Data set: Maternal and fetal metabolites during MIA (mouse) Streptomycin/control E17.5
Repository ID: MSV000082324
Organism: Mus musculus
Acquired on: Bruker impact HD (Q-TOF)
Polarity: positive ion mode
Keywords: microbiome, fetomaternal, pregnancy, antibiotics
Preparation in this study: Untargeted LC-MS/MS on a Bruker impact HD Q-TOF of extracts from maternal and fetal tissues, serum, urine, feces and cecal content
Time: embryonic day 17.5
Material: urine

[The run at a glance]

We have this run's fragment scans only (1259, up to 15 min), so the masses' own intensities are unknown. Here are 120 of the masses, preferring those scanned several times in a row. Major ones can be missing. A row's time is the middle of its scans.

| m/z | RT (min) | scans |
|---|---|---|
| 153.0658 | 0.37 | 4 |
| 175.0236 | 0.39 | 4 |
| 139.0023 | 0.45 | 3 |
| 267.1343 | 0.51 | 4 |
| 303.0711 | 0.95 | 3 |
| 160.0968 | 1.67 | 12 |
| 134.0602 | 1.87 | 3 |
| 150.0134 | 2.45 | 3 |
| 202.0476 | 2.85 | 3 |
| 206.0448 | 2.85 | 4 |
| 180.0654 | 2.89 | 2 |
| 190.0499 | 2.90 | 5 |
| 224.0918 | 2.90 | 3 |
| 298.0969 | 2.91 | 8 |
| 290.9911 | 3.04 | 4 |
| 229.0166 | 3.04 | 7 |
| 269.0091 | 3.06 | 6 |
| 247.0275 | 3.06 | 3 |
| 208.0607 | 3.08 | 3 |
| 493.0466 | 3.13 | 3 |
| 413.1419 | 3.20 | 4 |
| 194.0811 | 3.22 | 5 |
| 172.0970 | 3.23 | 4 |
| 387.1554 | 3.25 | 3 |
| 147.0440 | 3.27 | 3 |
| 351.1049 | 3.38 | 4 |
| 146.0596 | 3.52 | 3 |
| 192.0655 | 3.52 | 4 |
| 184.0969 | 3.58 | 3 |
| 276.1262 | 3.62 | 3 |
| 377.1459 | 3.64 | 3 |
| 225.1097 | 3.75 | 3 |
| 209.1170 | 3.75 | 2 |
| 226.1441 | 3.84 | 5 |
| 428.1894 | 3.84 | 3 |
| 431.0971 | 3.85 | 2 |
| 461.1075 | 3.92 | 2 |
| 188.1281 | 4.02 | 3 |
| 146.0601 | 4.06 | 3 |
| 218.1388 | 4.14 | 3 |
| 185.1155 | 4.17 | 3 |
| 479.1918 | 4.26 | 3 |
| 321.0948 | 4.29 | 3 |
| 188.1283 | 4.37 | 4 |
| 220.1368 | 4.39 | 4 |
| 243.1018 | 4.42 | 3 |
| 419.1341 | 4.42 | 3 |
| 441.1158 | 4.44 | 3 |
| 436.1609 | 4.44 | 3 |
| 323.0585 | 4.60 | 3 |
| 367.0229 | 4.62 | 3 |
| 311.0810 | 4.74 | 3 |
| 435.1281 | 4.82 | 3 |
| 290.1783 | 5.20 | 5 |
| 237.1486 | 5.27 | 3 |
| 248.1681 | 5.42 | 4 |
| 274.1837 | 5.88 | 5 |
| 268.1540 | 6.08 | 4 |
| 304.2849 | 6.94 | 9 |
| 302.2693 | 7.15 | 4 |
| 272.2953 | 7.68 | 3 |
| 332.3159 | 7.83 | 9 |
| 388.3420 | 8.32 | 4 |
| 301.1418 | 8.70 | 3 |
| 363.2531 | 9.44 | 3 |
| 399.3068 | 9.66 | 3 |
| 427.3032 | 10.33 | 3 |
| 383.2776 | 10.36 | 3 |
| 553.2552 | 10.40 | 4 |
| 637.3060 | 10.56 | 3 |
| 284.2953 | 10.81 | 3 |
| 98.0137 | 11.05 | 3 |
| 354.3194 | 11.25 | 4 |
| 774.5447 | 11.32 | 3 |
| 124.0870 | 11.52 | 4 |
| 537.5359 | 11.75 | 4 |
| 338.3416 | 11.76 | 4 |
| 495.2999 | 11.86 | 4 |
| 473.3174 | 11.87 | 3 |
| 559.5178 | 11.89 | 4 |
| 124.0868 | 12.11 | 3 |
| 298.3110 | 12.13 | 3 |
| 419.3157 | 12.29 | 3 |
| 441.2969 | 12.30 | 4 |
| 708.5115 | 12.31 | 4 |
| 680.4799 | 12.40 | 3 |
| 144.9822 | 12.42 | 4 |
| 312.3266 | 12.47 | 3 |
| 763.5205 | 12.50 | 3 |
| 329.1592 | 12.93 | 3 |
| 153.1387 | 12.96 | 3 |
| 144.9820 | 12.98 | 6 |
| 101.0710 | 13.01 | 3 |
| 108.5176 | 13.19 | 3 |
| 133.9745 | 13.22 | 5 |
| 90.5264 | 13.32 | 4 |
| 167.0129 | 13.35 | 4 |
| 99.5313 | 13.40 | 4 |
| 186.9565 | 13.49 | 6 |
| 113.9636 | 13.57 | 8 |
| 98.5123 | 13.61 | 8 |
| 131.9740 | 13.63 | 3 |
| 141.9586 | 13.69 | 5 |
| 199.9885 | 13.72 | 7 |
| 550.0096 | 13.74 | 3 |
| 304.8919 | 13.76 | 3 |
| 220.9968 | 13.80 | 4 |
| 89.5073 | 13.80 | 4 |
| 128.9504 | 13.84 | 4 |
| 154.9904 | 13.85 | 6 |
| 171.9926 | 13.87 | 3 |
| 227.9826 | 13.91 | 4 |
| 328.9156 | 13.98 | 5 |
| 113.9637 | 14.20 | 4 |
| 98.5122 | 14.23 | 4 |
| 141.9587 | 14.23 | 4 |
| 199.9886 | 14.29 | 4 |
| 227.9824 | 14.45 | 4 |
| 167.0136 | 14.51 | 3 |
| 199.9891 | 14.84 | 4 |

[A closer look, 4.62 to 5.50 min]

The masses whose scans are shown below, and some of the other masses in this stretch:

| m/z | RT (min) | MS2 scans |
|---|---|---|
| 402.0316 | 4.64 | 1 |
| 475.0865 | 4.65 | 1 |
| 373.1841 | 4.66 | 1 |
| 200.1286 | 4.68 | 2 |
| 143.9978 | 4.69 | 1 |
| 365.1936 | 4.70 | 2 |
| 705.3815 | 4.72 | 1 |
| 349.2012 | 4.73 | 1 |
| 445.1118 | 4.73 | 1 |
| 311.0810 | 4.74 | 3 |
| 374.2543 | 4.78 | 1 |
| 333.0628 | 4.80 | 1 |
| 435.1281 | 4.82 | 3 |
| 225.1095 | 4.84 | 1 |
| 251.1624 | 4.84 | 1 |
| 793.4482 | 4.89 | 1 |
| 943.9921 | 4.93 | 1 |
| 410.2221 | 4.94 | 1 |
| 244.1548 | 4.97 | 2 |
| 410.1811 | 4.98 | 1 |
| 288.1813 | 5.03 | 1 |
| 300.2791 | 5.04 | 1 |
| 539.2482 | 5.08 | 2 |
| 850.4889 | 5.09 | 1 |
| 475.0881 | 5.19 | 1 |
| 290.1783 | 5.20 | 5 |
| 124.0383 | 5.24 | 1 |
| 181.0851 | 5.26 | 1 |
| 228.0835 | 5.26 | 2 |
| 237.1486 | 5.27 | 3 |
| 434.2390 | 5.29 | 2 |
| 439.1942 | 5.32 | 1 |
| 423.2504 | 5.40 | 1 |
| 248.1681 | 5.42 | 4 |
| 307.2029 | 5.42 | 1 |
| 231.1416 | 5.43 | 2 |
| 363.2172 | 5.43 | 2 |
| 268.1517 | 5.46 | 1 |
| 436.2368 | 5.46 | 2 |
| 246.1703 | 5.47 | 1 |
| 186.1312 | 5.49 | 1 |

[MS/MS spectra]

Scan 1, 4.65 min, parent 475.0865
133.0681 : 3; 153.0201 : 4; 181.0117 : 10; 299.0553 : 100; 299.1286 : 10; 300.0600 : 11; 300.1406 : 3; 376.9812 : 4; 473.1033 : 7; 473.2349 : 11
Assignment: Ion C22H19O12+, likely [M+H]+ of C22H18O12; structure open.
Assigned peaks:
m/z 299.0553 C16H11O6+

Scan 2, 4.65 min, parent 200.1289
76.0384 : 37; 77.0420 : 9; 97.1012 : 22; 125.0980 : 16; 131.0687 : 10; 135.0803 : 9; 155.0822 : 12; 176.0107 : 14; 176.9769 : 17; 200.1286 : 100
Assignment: Best ion formula, uncertain: C10H18NO3+.

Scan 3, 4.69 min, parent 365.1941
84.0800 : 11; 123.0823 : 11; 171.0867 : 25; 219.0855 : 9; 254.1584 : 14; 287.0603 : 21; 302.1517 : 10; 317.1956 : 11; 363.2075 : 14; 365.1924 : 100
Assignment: No confident match or formula.

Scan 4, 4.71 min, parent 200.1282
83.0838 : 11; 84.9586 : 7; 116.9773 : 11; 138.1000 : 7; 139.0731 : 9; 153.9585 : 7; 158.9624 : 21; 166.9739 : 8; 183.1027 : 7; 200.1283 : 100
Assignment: Best ion formula, uncertain: C10H18NO3+.

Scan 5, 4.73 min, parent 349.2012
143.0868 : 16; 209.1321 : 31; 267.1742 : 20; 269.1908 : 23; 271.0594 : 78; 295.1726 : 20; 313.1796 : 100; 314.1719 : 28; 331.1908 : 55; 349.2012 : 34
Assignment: Ion C20H29O5+, likely [M+H]+ of C20H28O5; structure open.

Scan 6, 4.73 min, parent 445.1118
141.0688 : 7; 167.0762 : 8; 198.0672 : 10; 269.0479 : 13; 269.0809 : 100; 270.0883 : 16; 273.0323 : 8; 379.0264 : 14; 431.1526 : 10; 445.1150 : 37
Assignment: Best ion formula, uncertain: C22H21O10+.
Chance of each structure for C22H20O10 [M+H]+:
COc1cc2oc(=O)cc(-c3ccccc3)c2cc1OC1OC(C(=O)O)C(O)C(O)C1O: 6%
COc1cc2c(=O)c(-c3ccccc3)coc2cc1OC1OC(C(=O)O)C(O)C(O)C1O: 5%
Formononetin 7-O-glucuronide, COc1ccc(-c2coc3cc(OC4OC(C(=O)O)C(O)C(O)C4O)ccc3c2=O)cc1: 5%
COc1ccc2c(=O)c(-c3ccccc3)coc2c1OC1OC(C(=O)O)C(O)C(O)C1O: 4%
something else: 80%
Assigned peaks:
m/z 269.0809 C16H13O4+
m/z 445.1150 C22H21O10+ precursor

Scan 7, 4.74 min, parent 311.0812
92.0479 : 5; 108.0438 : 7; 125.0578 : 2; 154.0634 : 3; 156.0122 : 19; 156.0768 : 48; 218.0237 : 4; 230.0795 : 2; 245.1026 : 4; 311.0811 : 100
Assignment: [M+H]+ of C12H14N4O4S: Sulfadimethoxine, COc1cc(NS(=O)(=O)c2ccc(N)cc2)nc(OC)n1, or an isomer much like it. Class: Benzene and substituted derivatives.
Chance of each structure for C12H14N4O4S [M+H]+:
Sulfadimethoxine, COc1cc(NS(=O)(=O)c2ccc(N)cc2)nc(OC)n1: 38%
sulphamoprine, COc1cc(OC)nc(NS(=O)(=O)c2ccc(N)cc2)n1: 9%
Sulfadoxine, COc1ncnc(NS(=O)(=O)c2ccc(N)cc2)c1OC: 5%
something else: 48%
Assigned peaks:
m/z 108.0438 C6H6NO+
m/z 156.0122 C6H6NO2S+
m/z 156.0768 C6H10N3O2+
m/z 218.0237 C6H8N3O4S+
m/z 245.1026 C12H13N4O2+
m/z 311.0811 C12H15N4O4S+ precursor

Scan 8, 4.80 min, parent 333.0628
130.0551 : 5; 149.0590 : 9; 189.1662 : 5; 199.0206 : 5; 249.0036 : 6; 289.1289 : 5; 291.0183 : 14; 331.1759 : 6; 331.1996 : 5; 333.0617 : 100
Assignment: Elutes with scan 7, and the two masses fit one molecule, C12H14N4O4S, as [M+H]+ there and [M+Na]+ here. That would make the ion C12H14N4NaO4S+.

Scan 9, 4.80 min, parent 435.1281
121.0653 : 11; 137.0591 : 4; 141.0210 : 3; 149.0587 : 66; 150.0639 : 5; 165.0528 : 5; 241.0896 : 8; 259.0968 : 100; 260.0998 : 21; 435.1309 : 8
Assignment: Ion C21H23O10+, likely [M+H]+ of C21H22O10; structure open. This scan alone may not settle the call.
Chance of each structure for C21H22O10 [M+H]+:
CC(C(=O)c1ccc(OC2OC(C(=O)O)C(O)C(O)C2O)cc1O)c1ccc(O)cc1: 21%
something else: 79%
Assigned peaks:
m/z 121.0653 C8H9O+
m/z 137.0591 C8H9O2+
m/z 149.0587 C9H9O2+
m/z 259.0968 C15H15O4+
m/z 435.1309 C21H23O10+ precursor

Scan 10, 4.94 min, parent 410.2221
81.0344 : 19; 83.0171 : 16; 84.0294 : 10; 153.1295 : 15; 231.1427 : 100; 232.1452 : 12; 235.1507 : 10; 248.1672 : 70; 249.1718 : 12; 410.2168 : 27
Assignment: Losses from the precursor: C6H10O5 to 248.1672.

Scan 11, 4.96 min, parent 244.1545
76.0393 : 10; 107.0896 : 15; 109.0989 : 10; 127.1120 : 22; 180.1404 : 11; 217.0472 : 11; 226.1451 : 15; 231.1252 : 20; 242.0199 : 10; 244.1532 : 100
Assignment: Best ion formula, uncertain: C12H22NO4+.

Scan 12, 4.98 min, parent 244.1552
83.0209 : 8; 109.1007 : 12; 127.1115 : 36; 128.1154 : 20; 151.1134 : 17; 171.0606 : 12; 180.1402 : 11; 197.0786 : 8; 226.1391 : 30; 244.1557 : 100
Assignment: Best ion formula, uncertain: C12H22NO4+. This scan alone may not settle the call.

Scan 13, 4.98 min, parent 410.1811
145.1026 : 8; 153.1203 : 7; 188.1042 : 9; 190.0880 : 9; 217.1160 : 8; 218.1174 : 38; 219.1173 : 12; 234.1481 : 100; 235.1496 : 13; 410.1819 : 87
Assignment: Losses from the precursor: C6H8O6 to 234.1481.

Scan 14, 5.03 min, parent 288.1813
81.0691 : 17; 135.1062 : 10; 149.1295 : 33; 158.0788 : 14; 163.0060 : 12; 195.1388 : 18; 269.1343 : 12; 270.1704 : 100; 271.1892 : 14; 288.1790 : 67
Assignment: Best ion formula, uncertain: C14H26NO5+.
Assigned peaks:
m/z 81.0691 C6H9+
m/z 195.1388 C12H19O2+
m/z 270.1704 C14H24NO4+
m/z 288.1790 C14H26NO5+ precursor

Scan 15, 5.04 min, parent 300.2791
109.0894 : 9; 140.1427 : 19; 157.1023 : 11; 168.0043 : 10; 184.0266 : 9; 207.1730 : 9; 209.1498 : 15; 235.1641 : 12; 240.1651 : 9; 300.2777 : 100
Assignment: No confident match or formula.

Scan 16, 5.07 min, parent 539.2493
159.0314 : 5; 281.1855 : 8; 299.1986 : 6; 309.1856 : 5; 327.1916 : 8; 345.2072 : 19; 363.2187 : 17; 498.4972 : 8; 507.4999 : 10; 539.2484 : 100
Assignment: Ion C27H39O11+, likely [M+H]+ of C27H38O11; structure open.

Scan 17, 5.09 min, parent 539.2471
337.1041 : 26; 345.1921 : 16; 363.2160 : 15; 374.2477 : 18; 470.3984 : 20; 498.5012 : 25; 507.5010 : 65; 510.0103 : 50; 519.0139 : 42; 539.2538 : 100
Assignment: Losses from the precursor: C6H8O6 to 363.2160.

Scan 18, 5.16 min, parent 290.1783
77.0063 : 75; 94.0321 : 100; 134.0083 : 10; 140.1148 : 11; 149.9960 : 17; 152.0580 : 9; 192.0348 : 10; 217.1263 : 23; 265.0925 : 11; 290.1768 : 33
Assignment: Best ion formula, uncertain: C14H28NO3S+.
Assigned peaks:
m/z 77.0063 C2H5OS+
m/z 94.0321 C2H8NOS+
m/z 217.1263 C11H21O2S+
m/z 290.1768 C14H28NO3S+ precursor

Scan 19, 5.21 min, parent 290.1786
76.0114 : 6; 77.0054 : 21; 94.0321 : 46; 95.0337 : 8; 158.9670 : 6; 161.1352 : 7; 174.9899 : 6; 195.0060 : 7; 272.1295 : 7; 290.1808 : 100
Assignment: Losses from the precursor: C5H7NO3 to 161.1352. Tentative formulas, best first: C14H28NO3S+, score 0.70. If right, neutral C14H27NO3S, [M+H]+. Assuming C14H28NO3S+: assigned ions: 161.1352 C9H21S+, 94.0321 C2H8NOS+, 77.0054 C2H5OS+.

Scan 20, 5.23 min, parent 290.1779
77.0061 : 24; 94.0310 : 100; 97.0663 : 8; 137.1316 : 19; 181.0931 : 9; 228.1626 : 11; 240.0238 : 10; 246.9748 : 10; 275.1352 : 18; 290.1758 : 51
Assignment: Tentative formulas, best first: C14H28NO3S+, score 0.39.

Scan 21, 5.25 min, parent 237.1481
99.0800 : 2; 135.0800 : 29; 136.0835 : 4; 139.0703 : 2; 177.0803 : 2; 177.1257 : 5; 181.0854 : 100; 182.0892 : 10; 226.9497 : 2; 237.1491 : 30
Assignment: Losses from the precursor: C4H8 to 181.0854. Tentative formulas, best first: C14H21O3+, score 0.64. Assuming C14H21O3+: assigned product ions: 181.0854 C10H13O3+, 135.0800 C9H11O+.

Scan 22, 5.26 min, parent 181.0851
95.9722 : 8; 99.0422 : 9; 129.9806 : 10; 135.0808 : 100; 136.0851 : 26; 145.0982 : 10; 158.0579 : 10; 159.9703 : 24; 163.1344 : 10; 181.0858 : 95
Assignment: Ion C10H13O3+, likely [M+H]+ of C10H12O3; structure open. This scan alone may not settle the call.
Assigned peaks:
m/z 135.0808 C9H11O+
m/z 181.0858 C10H13O3+ precursor

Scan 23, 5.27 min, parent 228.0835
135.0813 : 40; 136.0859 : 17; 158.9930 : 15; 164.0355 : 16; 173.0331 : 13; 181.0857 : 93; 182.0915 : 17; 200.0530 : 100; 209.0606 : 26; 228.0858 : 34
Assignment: Losses from the precursor: C2H4 to 200.0530.

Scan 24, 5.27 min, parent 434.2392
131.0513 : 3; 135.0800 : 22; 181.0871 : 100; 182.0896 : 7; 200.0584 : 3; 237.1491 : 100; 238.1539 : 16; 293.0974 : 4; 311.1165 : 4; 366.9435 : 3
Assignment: Ion C20H36NO9+, likely [M+NH4]+ of C20H32O9; structure open.
Assigned peaks:
m/z 135.0800 C9H11O+
m/z 181.0871 C10H13O3+
m/z 237.1491 C14H21O3+

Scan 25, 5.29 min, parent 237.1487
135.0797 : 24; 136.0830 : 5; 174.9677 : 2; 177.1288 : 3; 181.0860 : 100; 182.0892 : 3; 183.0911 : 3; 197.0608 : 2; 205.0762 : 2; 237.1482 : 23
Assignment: Losses from the precursor: C4H8 to 181.0860. Tentative formulas, best first: C14H21O3+, score 0.86. Assuming C14H21O3+: assigned ions: 181.0860 C10H13O3+, 135.0797 C9H11O+.

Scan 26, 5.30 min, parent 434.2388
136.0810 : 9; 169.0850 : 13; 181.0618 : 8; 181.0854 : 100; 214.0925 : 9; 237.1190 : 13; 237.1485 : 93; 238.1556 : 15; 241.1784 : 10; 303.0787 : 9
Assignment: Best ion formula, uncertain: C20H36NO9+. This scan alone may not settle the call.
Assigned peaks:
m/z 169.0850 C9H13O3+
m/z 181.0854 C10H13O3+
m/z 214.0925 C6H16NO7+
m/z 237.1485 C14H21O3+
m/z 241.1784 C14H25O3+

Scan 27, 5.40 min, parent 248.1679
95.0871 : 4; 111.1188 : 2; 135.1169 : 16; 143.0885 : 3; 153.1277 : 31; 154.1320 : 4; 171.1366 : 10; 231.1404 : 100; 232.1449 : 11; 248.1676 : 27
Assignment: Best ion formula, uncertain: C12H26NO2S+.
Assigned peaks:
m/z 95.0871 C7H11+
m/z 135.1169 C10H15+
m/z 153.1277 C10H17O+
m/z 231.1404 C12H23O2S+
m/z 248.1676 C12H26NO2S+ precursor

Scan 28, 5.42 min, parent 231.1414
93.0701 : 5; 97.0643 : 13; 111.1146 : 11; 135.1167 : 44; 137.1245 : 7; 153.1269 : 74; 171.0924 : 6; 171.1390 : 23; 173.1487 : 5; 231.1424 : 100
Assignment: Best ion formula, uncertain: C12H23O2S+. Another ion of the same compound would help confirm this.
Assigned peaks:
m/z 93.0701 C7H9+
m/z 97.0643 C6H9O+
m/z 135.1167 C10H15+
m/z 153.1269 C10H17O+
m/z 171.1390 C10H19O2+
m/z 231.1424 C12H23O2S+ precursor

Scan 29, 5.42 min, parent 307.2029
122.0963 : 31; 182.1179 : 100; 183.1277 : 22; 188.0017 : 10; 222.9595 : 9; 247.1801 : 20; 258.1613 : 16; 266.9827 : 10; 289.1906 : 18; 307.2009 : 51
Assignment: Best ion formula, uncertain: C17H27N2O3+.
Assigned peaks:
m/z 122.0963 C8H12N+
m/z 182.1179 C10H16NO2+
m/z 247.1801 C15H23N2O+
m/z 289.1906 C17H25N2O2+
m/z 307.2009 C17H27N2O3+ precursor

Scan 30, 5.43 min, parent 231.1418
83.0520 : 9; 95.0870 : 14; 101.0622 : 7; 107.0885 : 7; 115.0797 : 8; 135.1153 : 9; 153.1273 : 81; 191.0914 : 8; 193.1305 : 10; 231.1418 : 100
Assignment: Best ion formula, uncertain: C12H23O2S+. Another ion of the same compound would help confirm this.
Assigned peaks:
m/z 95.0870 C7H11+
m/z 153.1273 C10H17O+
m/z 231.1418 C12H23O2S+ precursor

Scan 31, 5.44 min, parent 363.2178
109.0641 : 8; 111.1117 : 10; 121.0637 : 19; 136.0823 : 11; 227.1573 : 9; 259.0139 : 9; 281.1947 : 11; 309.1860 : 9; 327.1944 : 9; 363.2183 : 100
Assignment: Ion C21H31O5+, likely [M+H]+ of C21H30O5; structure open.

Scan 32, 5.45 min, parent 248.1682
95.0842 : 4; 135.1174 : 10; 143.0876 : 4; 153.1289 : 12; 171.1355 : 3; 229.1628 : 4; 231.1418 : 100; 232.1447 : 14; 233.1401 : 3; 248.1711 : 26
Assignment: Losses from the precursor: NH3 to 231.1418. Tentative formulas, best first: C12H26NO2S+, score 0.78. If right, neutral C12H25NO2S, [M+H]+. Assuming C12H26NO2S+: fragment formulas: 231.1418 C12H23O2S+, 153.1289 C10H17O+, 135.1174 C10H15+.

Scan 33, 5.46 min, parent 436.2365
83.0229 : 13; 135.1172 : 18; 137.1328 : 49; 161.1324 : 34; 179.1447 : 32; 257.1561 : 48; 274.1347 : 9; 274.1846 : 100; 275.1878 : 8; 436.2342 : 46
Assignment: Losses from the precursor: C6H10O5 to 274.1846.

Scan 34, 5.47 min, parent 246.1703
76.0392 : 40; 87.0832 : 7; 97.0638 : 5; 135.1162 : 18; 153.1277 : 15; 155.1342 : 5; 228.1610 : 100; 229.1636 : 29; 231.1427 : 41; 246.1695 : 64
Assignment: The ion is C12H24NO4+. This scan alone may not settle the call.
Assigned peaks:
m/z 76.0392 C2H6NO2+
m/z 97.0638 C6H9O+
m/z 135.1162 C10H15+
m/z 153.1277 C10H17O+
m/z 228.1610 C12H22NO3+
m/z 246.1695 C12H24NO4+ precursor

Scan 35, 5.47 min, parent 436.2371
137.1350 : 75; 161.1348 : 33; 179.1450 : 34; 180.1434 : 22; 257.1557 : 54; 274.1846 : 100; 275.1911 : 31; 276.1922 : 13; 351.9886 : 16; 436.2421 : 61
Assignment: Losses from the precursor: C6H10O5 to 274.1846.

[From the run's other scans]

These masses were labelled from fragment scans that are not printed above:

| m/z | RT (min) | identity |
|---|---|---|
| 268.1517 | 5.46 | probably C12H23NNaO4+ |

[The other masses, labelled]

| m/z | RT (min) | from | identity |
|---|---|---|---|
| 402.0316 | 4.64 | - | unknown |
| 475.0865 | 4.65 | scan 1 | probably C22H18O12 [M+H]+ |
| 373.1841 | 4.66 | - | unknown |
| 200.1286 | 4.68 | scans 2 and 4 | tentatively C10H18NO3+ |
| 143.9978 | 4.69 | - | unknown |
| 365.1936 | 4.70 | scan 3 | unknown |
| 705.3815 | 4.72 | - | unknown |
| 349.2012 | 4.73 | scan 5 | probably C20H28O5 [M+H]+ |
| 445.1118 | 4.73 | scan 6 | tentatively C22H21O10+ |
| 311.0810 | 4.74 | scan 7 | Sulfadimethoxine or an isomer, C12H14N4O4S [M+H]+, often an added standard |
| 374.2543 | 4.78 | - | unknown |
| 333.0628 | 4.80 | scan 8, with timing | probably [M+Na]+ of the molecule that gives 311.0810 (Sulfadimethoxine or an isomer), often an added standard |
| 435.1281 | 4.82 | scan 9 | probably C21H22O10 [M+H]+ |
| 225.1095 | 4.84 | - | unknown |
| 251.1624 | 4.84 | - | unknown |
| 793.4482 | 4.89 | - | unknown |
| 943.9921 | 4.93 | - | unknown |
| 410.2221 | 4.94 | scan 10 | unknown |
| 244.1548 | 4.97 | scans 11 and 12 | tentatively C12H22NO4+ |
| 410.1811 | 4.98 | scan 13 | unknown |
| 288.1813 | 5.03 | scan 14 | tentatively C14H26NO5+ |
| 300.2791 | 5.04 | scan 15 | unknown |
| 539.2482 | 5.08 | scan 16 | probably C27H38O11 [M+H]+ |
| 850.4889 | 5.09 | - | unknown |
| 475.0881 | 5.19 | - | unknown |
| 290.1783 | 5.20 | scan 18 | tentatively C14H28NO3S+ |
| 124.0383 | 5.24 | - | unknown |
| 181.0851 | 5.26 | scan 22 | probably C10H12O3 [M+H]+ |
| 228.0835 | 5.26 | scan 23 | unknown |
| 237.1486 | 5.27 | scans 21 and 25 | unknown |
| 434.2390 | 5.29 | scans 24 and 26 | probably C20H32O9 [M+NH4]+ |
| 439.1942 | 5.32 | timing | probably [M+Na]+ of the molecule that gives 434.2390 (C20H32O9) |
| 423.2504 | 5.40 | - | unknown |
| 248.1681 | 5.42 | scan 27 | tentatively C12H26NO2S+ |
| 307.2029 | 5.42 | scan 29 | tentatively C17H27N2O3+ |
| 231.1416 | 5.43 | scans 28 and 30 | tentatively C12H23O2S+ |
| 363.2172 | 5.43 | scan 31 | probably C21H30O5 [M+H]+ |
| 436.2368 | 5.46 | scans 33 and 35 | unknown |
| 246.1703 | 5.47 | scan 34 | probably C12H24NO4+ |
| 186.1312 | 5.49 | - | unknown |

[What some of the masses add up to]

- At 4.74 min, 2 masses probably come from one molecule, Sulfadimethoxine or an isomer (C12H14N4O4S), often an added standard: 311.0810 [M+H]+ and 333.0628 [M+Na]+.
- At 5.29 min, 2 masses probably come from one molecule, C20H32O9: 434.2390 [M+NH4]+ and 439.1942 [M+Na]+.